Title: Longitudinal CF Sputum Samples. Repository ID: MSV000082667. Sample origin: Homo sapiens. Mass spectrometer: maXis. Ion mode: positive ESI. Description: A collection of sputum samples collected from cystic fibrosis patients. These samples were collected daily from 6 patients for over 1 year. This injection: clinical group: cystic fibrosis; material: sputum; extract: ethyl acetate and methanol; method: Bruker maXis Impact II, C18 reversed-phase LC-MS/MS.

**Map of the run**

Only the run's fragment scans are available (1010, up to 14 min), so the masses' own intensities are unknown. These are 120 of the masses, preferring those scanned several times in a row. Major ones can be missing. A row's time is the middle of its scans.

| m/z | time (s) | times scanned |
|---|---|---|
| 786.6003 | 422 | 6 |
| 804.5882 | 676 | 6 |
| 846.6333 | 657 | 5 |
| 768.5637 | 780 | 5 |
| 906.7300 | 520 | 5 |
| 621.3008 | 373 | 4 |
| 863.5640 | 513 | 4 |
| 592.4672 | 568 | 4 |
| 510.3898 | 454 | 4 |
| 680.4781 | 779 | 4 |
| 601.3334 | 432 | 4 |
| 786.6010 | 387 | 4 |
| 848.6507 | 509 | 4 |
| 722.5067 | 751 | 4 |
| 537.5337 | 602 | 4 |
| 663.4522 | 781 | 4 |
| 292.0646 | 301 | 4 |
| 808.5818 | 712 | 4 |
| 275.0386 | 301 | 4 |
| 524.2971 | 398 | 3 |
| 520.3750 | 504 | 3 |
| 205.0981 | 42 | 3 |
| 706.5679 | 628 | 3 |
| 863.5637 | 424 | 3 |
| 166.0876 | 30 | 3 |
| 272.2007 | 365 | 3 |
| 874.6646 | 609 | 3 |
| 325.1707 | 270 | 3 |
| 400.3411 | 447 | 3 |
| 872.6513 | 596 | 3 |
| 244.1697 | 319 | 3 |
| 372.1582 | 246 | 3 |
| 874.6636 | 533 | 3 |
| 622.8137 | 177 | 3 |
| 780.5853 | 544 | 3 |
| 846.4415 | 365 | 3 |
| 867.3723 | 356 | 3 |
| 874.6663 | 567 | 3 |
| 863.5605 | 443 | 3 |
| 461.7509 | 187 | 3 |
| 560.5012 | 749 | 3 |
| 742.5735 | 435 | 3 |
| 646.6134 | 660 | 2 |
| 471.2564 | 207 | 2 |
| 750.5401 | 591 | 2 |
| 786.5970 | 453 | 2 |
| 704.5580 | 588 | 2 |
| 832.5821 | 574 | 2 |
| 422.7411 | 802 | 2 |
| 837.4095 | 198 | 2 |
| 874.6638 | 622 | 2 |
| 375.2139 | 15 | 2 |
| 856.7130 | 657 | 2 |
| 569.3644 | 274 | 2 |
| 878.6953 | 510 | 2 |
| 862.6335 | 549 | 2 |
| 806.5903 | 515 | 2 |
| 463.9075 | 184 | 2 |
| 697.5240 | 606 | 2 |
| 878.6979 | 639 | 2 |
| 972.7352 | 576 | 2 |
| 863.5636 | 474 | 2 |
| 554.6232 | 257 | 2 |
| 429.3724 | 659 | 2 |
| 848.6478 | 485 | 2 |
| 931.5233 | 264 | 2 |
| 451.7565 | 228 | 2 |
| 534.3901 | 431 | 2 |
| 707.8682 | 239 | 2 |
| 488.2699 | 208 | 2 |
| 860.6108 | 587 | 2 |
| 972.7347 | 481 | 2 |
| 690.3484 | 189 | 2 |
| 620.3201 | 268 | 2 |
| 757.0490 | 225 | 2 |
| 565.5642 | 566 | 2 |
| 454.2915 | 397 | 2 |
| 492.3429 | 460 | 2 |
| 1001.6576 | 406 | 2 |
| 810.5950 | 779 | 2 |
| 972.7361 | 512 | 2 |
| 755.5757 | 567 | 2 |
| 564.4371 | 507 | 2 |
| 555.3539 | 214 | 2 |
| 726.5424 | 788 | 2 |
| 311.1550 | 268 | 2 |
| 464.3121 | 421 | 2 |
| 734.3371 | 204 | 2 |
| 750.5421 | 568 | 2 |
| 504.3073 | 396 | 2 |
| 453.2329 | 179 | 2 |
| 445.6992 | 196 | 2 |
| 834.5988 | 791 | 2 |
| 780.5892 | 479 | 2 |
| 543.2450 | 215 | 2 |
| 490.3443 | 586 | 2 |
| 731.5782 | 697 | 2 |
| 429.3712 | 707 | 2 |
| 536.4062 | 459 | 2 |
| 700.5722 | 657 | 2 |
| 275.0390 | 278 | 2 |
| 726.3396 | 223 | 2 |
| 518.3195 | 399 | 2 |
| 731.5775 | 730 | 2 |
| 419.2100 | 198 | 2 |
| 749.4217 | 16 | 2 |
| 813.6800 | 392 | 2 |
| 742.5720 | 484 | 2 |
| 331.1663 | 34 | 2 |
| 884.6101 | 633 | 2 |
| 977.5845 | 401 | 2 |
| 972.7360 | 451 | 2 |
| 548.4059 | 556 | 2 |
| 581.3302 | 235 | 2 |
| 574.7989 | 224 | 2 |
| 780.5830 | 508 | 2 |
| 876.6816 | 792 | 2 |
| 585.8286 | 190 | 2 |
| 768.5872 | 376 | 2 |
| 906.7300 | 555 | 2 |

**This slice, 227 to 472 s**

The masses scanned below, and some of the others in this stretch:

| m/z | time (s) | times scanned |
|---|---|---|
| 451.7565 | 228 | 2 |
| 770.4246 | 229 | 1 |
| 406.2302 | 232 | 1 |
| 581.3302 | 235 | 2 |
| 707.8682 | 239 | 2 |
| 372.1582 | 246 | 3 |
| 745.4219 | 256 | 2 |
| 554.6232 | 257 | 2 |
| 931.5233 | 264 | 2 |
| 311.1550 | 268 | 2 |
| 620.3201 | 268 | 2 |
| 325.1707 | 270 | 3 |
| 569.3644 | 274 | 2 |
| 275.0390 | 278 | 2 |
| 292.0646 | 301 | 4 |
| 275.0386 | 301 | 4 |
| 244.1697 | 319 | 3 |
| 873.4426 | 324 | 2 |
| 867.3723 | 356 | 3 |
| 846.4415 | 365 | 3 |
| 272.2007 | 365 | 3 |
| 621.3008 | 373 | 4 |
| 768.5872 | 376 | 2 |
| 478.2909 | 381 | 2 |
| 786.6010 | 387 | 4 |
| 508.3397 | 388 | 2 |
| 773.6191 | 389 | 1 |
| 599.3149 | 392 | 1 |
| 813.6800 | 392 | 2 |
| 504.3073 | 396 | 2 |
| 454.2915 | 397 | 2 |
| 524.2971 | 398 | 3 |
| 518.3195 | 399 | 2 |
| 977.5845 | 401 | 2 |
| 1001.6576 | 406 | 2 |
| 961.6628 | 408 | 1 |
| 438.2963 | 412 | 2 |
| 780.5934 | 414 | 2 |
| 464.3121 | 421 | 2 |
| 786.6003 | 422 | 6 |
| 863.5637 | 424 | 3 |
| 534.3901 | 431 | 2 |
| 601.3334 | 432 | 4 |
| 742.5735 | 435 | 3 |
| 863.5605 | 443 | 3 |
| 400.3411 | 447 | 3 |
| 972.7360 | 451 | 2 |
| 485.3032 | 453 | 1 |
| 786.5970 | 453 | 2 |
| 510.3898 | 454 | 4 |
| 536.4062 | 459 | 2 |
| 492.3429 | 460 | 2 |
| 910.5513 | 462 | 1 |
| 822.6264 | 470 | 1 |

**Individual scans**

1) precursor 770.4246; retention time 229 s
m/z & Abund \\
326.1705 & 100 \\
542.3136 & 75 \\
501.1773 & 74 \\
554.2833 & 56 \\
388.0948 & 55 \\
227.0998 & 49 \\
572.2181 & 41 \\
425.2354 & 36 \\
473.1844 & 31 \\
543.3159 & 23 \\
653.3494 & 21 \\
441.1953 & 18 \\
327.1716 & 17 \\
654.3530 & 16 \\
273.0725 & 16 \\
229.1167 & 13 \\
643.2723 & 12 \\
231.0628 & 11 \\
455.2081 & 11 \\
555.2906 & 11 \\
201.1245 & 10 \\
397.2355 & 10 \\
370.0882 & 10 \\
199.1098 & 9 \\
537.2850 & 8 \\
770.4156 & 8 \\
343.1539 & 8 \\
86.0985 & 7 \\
Ion C35H60N7O12+, likely [M+H]+ of C35H59N7O12; structure open. Estimated probability 0.86.
Peaks: 201.1245 C9H17N2O3+; 501.1773 C20H29N4O11+; 554.2833 C25H40N5O9+; 572.2181 C23H34N5O12+

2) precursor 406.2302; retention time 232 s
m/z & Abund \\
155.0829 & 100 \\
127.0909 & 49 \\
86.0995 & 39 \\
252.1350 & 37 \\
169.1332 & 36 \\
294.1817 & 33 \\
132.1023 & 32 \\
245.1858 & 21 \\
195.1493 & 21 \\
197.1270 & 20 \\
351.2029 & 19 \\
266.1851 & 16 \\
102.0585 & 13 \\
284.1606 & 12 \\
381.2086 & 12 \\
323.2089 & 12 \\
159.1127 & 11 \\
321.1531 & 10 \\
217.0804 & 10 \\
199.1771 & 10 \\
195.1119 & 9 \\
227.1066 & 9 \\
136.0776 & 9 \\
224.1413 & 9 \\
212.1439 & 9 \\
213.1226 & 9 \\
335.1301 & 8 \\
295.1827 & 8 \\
Formula: undetermined. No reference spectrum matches.

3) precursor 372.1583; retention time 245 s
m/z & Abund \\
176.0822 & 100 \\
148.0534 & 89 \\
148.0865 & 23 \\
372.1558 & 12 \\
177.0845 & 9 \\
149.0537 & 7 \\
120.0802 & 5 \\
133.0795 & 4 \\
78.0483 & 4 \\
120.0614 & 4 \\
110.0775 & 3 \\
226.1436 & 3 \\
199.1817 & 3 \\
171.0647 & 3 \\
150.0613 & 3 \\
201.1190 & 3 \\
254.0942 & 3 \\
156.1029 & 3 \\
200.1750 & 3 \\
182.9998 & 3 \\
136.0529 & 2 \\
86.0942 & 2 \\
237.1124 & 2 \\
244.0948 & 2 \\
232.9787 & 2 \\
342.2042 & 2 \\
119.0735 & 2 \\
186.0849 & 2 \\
Tentative: Trazodone (C19H22ClN5O, [M+H]+), O=c1n(CCCN2CCN(c3cccc(Cl)c3)CC2)nc2ccccn12, or a close isomer.
Peaks: 148.0534 C6H11ClNO+; 148.0865 C8H10N3+; 372.1558 C19H23ClN5O+ (precursor)

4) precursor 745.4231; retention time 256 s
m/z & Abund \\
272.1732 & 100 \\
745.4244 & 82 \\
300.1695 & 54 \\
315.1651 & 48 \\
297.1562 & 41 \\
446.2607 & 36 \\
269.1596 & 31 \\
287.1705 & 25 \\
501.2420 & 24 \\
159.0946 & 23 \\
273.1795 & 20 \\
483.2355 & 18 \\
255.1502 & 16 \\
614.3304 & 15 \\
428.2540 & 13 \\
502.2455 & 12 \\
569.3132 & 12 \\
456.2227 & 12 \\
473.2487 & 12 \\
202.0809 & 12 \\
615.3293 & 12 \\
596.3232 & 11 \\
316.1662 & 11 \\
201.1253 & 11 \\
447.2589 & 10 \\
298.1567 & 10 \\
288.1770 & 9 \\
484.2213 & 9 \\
Ion C36H57N8O9+, likely [M+H]+ of C36H56N8O9; structure open. Estimated probability 0.94. Class: Polypeptides.
Peaks: 300.1695 C17H22N3O2+; 484.2213 C24H30N5O6+; 745.4244 C36H57N8O9+ (precursor)

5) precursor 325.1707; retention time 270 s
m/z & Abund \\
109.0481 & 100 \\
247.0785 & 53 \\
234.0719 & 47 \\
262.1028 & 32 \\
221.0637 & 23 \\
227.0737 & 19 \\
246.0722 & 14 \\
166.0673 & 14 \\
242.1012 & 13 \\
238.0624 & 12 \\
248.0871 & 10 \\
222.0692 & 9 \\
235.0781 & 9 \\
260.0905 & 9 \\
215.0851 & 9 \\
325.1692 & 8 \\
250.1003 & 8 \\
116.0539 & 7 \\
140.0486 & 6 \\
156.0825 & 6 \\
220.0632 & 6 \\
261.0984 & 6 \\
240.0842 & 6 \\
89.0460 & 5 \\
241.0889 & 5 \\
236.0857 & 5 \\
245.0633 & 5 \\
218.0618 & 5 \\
[M+H]+ of Citalopram (C20H21FN2O); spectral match. CN(C)CCCC1(c2ccc(F)cc2)OCc2cc(C#N)ccc21.
Peaks: 156.0825 C8H11FNO+; 166.0673 C9H9FNO+; 236.0857 C16H11FN+ loss of C4H11NO; 248.0871 C17H11FN+; 250.1003 C17H13FN+ loss of C3H9NO; 262.1028 C18H13FN+; 325.1692 C20H22FN2O+ (precursor)

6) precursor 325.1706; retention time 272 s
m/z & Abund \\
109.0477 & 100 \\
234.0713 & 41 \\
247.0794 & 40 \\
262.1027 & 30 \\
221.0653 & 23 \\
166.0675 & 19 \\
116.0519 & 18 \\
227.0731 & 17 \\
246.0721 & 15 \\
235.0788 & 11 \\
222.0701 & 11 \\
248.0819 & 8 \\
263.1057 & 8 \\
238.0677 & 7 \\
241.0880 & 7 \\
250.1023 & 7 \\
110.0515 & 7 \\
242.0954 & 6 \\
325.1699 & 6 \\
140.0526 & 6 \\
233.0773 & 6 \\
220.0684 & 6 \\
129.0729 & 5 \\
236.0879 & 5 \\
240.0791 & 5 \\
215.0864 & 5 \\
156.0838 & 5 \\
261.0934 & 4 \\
Likely Citalopram, CN(C)CCCC1(c2ccc(F)cc2)OCc2cc(C#N)ccc21 (C20H21FN2O, [M+H]+). Estimated probability 0.87. Class: Benzene and substituted derivatives.
Peaks: 116.0519 C5H7FNO+; 166.0675 C9H9FNO+; 233.0773 C17H10F+; 236.0879 C16H11FN+ loss of C4H11NO; 238.0677 C15H9FNO+ from *C1(c2ccc(F)cc2)OCc2cc(C#N)ccc21; 240.0791 C15H11FNO+ from *C1(c2ccc(F)cc2)OCc2cc(C#N)ccc21; 242.0954 C15H13FNO+ loss of C5H9N; 250.1023 C17H13FN+ loss of C3H9NO; 262.1027 C18H13FN+; 325.1699 C20H22FN2O+ (precursor)
Possible structures for C20H21FN2O [M+H]+ (probability): Citalopram, CN(C)CCCC1(c2ccc(F)cc2)OCc2cc(C#N)ccc21, p=0.87; not listed, p=0.13

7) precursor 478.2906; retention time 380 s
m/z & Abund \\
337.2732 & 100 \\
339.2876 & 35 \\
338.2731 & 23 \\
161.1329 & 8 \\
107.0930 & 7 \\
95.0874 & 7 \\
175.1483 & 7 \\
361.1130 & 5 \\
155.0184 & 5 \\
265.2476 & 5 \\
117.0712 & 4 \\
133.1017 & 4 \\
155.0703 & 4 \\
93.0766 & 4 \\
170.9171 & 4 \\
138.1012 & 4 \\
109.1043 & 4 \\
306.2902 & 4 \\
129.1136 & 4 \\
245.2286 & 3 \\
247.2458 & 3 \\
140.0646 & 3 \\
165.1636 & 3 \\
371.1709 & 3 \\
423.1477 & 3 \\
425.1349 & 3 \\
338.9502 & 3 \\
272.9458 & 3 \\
LPE 18:2, C23H44NO7P, [M+H]+; lysophosphatidylethanolamine by its class-specific fragments.
Peaks: 117.0712 C9H9+; 133.1017 C10H13+; 155.0703 C8H11O3+; 161.1329 C12H17+; 175.1483 C13H19+; 337.2732 C21H37O3+; 339.2876 C21H39O3+

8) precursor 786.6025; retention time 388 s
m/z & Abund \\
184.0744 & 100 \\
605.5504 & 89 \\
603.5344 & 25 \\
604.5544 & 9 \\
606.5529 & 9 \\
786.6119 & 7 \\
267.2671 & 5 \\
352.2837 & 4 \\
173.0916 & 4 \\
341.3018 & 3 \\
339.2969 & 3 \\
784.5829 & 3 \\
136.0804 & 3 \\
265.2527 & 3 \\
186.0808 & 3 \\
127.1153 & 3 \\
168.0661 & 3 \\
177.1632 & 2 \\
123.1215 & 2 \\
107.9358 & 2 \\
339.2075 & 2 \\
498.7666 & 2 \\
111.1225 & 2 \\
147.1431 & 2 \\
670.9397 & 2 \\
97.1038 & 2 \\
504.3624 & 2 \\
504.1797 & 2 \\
phosphatidylcholine; PC 36:2; C44H84NO8P; [M+H]+.
Peaks: 267.2671 C18H35O+; 352.2837 C21H38NO3+; 603.5344 C39H71O4+; 605.5504 C39H73O4+

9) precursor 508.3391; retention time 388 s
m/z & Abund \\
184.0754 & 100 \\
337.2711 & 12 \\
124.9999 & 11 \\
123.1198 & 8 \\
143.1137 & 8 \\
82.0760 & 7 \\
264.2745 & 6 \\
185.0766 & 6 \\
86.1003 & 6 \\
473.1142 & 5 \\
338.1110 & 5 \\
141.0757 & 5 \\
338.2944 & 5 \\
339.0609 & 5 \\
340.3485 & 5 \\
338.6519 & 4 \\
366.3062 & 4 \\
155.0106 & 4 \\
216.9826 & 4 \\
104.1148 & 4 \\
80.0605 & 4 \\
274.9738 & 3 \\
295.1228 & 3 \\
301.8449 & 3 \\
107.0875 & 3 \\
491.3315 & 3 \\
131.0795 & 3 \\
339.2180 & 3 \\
Tentatively the lipid LPC 17:1 (C25H50NO7P, [M+H]+). Estimated probability 0.58.
Peaks: 124.9999 C2H6O4P+; 337.2711 C21H37O3+

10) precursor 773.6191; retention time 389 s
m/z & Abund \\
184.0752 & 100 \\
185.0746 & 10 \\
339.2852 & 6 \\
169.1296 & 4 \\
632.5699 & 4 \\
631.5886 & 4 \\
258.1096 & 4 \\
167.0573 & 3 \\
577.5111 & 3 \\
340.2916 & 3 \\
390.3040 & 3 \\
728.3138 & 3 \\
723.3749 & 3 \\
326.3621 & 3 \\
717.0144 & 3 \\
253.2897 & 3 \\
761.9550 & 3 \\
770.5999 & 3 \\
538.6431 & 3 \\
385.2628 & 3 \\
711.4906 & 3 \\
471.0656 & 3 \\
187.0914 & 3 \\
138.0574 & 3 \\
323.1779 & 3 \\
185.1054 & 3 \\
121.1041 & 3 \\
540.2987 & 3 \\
Ion C43H86N2O7P+, likely [M+H]+ of C43H85N2O7P; structure open. Estimated probability 0.75.
Peaks: 339.2852 C21H39O3+

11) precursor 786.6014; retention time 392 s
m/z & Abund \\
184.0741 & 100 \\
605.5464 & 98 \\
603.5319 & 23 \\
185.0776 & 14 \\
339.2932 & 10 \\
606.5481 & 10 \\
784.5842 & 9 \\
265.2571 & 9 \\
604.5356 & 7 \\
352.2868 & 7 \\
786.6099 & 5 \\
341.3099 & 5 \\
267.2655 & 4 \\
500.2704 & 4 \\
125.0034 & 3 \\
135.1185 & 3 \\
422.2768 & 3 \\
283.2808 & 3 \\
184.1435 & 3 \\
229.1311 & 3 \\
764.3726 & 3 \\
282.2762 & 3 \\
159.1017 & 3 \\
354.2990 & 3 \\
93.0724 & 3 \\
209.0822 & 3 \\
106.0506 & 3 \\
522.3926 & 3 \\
Lipid: PC 36:2 (C44H84NO8P, [M+H]+).
Peaks: 267.2655 C18H35O+; 352.2868 C21H38NO3+; 603.5319 C39H71O4+

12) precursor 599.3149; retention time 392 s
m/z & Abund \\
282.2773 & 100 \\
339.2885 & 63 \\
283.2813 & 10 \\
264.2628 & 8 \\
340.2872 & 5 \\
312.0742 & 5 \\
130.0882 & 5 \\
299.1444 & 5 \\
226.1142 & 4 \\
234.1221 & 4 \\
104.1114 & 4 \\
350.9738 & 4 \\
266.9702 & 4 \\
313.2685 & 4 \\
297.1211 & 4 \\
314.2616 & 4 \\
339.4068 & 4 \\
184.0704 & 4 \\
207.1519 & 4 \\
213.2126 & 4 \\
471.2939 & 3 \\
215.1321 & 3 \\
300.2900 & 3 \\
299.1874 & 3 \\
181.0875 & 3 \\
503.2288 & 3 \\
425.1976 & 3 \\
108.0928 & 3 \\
Best ion formula, uncertain: C27H52O12P+. This scan alone may not settle the call. Much of the strong signal is not assigned to this ion.

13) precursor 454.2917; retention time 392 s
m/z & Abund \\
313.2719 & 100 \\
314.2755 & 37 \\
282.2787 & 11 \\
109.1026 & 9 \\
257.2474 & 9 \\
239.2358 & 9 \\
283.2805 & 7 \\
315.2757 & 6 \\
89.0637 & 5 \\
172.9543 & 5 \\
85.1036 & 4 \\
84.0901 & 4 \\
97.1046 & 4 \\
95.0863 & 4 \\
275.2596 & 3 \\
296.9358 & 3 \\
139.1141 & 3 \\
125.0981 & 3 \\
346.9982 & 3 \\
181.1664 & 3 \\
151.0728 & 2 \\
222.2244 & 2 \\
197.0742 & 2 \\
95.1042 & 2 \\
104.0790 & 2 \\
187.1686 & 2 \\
LPE 16:0, C21H44NO7P, [M+H]+; lysophosphatidylethanolamine by its class-specific fragments.
Peaks: 109.1026 C8H13+; 239.2358 C16H31O+; 257.2474 C16H33O2+; 282.2787 C18H36NO+; 313.2719 C19H37O3+

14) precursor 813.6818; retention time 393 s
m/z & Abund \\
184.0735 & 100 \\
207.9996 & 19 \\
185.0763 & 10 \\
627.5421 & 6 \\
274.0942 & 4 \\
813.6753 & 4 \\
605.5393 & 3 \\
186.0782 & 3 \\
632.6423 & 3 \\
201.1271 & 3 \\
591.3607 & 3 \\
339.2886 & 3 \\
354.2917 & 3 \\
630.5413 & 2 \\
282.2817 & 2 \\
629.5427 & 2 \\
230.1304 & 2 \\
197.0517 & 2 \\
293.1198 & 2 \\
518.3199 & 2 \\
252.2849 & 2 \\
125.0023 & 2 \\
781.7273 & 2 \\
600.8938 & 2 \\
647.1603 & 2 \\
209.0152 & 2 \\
Level 3: SM 42:2;O2 | C47H93N2O6P | [M+H]+.
Peaks: 207.9996 C5H7NO6P+; 627.5421 C38H76O4P+; 813.6753 C47H94N2O6P+ (precursor)

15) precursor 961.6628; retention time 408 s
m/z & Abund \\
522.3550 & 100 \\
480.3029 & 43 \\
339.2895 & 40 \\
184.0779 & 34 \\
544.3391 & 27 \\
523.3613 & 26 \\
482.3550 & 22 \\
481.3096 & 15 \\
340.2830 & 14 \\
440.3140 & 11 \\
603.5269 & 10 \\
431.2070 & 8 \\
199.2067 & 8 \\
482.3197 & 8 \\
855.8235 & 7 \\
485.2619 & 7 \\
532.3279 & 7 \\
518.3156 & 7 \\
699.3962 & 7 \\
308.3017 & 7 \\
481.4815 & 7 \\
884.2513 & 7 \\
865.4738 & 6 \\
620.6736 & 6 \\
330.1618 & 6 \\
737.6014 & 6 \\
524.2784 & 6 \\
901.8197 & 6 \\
Best ion formula, uncertain: C54H94N2O10P+. Estimated probability 0.58.
Peaks: 199.2067 C13H27O+; 340.2830 C20H38NO3+; 544.3391 C28H51NO7P+; 620.6736 C42H86NO+; 699.3962 C35H60N2O10P+

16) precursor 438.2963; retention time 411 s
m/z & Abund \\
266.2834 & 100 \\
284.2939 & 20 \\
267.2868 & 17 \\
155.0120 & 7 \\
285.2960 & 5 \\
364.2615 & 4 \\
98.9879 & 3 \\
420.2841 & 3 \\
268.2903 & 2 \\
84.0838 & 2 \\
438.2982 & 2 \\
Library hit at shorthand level: LPE O-16:1 | C21H44NO6P | [M+H]+. Double-bond position and branching are not determined.
Peaks: 266.2834 C18H36N+; 284.2939 C18H38NO+; 364.2615 C18H39NO4P+ loss of C3H6O2; 420.2841 C21H43NO5P+ loss of H2O; 438.2982 C21H45NO6P+ (precursor)

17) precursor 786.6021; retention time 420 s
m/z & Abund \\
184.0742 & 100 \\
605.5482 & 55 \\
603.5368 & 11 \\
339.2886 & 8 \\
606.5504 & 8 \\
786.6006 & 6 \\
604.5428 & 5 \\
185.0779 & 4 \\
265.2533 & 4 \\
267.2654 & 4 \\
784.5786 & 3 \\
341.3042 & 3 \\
[M+H]+ of PC 36:2, C44H84NO8P (rule-based lipid annotation).
Peaks: 265.2533 C18H33O+; 339.2886 C21H39O3+; 603.5368 C39H71O4+; 605.5482 C39H73O4+; 786.6006 C44H85NO8P+ (precursor)

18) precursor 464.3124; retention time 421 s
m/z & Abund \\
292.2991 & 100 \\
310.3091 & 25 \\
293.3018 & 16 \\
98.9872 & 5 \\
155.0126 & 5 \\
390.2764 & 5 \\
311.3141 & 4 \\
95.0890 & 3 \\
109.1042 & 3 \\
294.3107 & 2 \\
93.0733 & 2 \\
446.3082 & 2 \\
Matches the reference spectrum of LPE O-18:2: C23H46NO6P, ion [M+H]+.
Peaks: 292.2991 C20H38N+; 310.3091 C20H40NO+; 390.2764 C20H41NO4P+ loss of C3H6O2

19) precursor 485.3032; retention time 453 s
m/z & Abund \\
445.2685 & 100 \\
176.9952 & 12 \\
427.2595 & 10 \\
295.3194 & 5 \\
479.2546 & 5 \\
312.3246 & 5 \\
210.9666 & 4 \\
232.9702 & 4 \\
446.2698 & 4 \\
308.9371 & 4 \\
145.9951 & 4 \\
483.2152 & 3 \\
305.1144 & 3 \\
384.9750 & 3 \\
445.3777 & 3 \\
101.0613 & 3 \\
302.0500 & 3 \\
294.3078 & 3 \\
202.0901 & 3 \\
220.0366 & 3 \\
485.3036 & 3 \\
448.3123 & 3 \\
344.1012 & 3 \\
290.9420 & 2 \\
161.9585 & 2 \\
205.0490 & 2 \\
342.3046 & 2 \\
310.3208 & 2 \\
Tentative formulas, best first: C25H45N2O5S+, score 0.08. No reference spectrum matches.

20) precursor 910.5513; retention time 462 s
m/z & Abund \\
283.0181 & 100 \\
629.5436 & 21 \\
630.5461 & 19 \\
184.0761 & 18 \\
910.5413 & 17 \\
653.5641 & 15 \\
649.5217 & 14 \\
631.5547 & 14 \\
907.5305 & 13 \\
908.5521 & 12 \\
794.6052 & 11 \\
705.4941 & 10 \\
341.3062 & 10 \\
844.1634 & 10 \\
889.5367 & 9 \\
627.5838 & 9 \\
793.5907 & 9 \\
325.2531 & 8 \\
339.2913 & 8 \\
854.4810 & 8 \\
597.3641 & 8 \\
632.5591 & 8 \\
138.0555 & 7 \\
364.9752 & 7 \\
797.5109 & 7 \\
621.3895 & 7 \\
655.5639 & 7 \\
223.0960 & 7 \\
Tentatively the lipid PI 38:4 (C47H83O13P, [M+Na]+). What was isolated is the M+1 isotope of that ion. Estimated probability 0.66.

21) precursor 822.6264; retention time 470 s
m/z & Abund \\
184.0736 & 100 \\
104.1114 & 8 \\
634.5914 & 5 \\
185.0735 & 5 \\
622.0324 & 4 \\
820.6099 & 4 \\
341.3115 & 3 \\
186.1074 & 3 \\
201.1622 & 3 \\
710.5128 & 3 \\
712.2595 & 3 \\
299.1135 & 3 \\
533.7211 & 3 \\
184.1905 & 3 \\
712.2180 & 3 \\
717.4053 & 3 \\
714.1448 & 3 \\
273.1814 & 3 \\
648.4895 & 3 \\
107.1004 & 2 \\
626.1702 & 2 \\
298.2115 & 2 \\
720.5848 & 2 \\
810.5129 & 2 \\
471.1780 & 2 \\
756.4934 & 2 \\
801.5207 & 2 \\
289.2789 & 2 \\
Tentatively the lipid PC O-40:5 (C48H88NO7P, [M+H]+). This scan alone may not settle the call. Estimated probability 0.62.

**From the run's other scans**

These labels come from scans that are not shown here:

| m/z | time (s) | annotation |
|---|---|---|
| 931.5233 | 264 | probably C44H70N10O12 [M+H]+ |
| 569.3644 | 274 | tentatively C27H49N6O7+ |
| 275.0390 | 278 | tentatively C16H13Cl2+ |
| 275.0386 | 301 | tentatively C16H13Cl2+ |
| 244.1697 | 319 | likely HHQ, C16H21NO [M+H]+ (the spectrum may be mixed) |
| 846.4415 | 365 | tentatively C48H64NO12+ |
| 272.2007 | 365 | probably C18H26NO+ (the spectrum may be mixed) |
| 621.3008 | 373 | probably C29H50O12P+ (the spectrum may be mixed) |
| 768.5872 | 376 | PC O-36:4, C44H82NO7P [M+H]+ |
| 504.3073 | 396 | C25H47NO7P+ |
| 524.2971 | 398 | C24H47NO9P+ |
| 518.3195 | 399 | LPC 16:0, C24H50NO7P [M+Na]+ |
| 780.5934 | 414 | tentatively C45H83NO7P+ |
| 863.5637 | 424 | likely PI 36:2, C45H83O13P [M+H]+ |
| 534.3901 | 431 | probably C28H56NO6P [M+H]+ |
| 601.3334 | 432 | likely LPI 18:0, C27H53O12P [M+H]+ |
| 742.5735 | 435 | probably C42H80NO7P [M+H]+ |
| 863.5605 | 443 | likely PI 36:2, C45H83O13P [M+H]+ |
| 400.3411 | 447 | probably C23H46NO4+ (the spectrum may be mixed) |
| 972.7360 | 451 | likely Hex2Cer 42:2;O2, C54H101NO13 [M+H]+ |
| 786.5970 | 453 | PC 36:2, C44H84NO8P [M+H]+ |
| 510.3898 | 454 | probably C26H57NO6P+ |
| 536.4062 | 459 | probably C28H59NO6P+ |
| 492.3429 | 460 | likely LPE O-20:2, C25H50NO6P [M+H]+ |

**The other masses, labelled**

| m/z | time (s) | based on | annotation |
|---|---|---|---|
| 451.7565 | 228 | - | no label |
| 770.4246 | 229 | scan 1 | probably C35H59N7O12 [M+H]+ |
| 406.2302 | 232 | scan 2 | no label |
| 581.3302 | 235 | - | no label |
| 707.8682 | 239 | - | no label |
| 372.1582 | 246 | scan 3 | tentatively Trazodone or an isomer, C19H22ClN5O [M+H]+ |
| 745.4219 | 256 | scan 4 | probably C36H56N8O9 [M+H]+ |
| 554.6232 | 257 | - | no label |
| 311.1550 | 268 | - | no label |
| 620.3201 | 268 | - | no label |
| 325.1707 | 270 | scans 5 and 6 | putatively Citalopram, C20H21FN2O [M+H]+ |
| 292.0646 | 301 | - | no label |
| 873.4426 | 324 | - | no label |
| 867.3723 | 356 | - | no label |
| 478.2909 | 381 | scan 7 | LPE 18:2, C23H44NO7P [M+H]+ |
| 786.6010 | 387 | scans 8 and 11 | PC 36:2, C44H84NO8P [M+H]+ |
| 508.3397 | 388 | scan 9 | tentatively LPC 17:1, C25H50NO7P [M+H]+ |
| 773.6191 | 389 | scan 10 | probably C43H85N2O7P [M+H]+ |
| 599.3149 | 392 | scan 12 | tentatively C27H52O12P+ (the spectrum may be mixed) |
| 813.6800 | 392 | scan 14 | SM 42:2;O2, C47H93N2O6P [M+H]+ |
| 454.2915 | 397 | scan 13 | LPE 16:0, C21H44NO7P [M+H]+ |
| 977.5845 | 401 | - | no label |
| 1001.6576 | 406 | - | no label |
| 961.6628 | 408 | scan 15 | tentatively C54H94N2O10P+ |
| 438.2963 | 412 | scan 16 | putatively LPE O-16:1, C21H44NO6P [M+H]+ |
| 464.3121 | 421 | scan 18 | putatively LPE O-18:2, C23H46NO6P [M+H]+ |
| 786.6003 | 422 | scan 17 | PC 36:2, C44H84NO8P [M+H]+ |
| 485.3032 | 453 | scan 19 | no label |
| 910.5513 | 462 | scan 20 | perhaps an isotope peak of C47H83NaO13P+ |
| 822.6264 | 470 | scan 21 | tentatively PC O-40:5, C48H88NO7P [M+H]+ |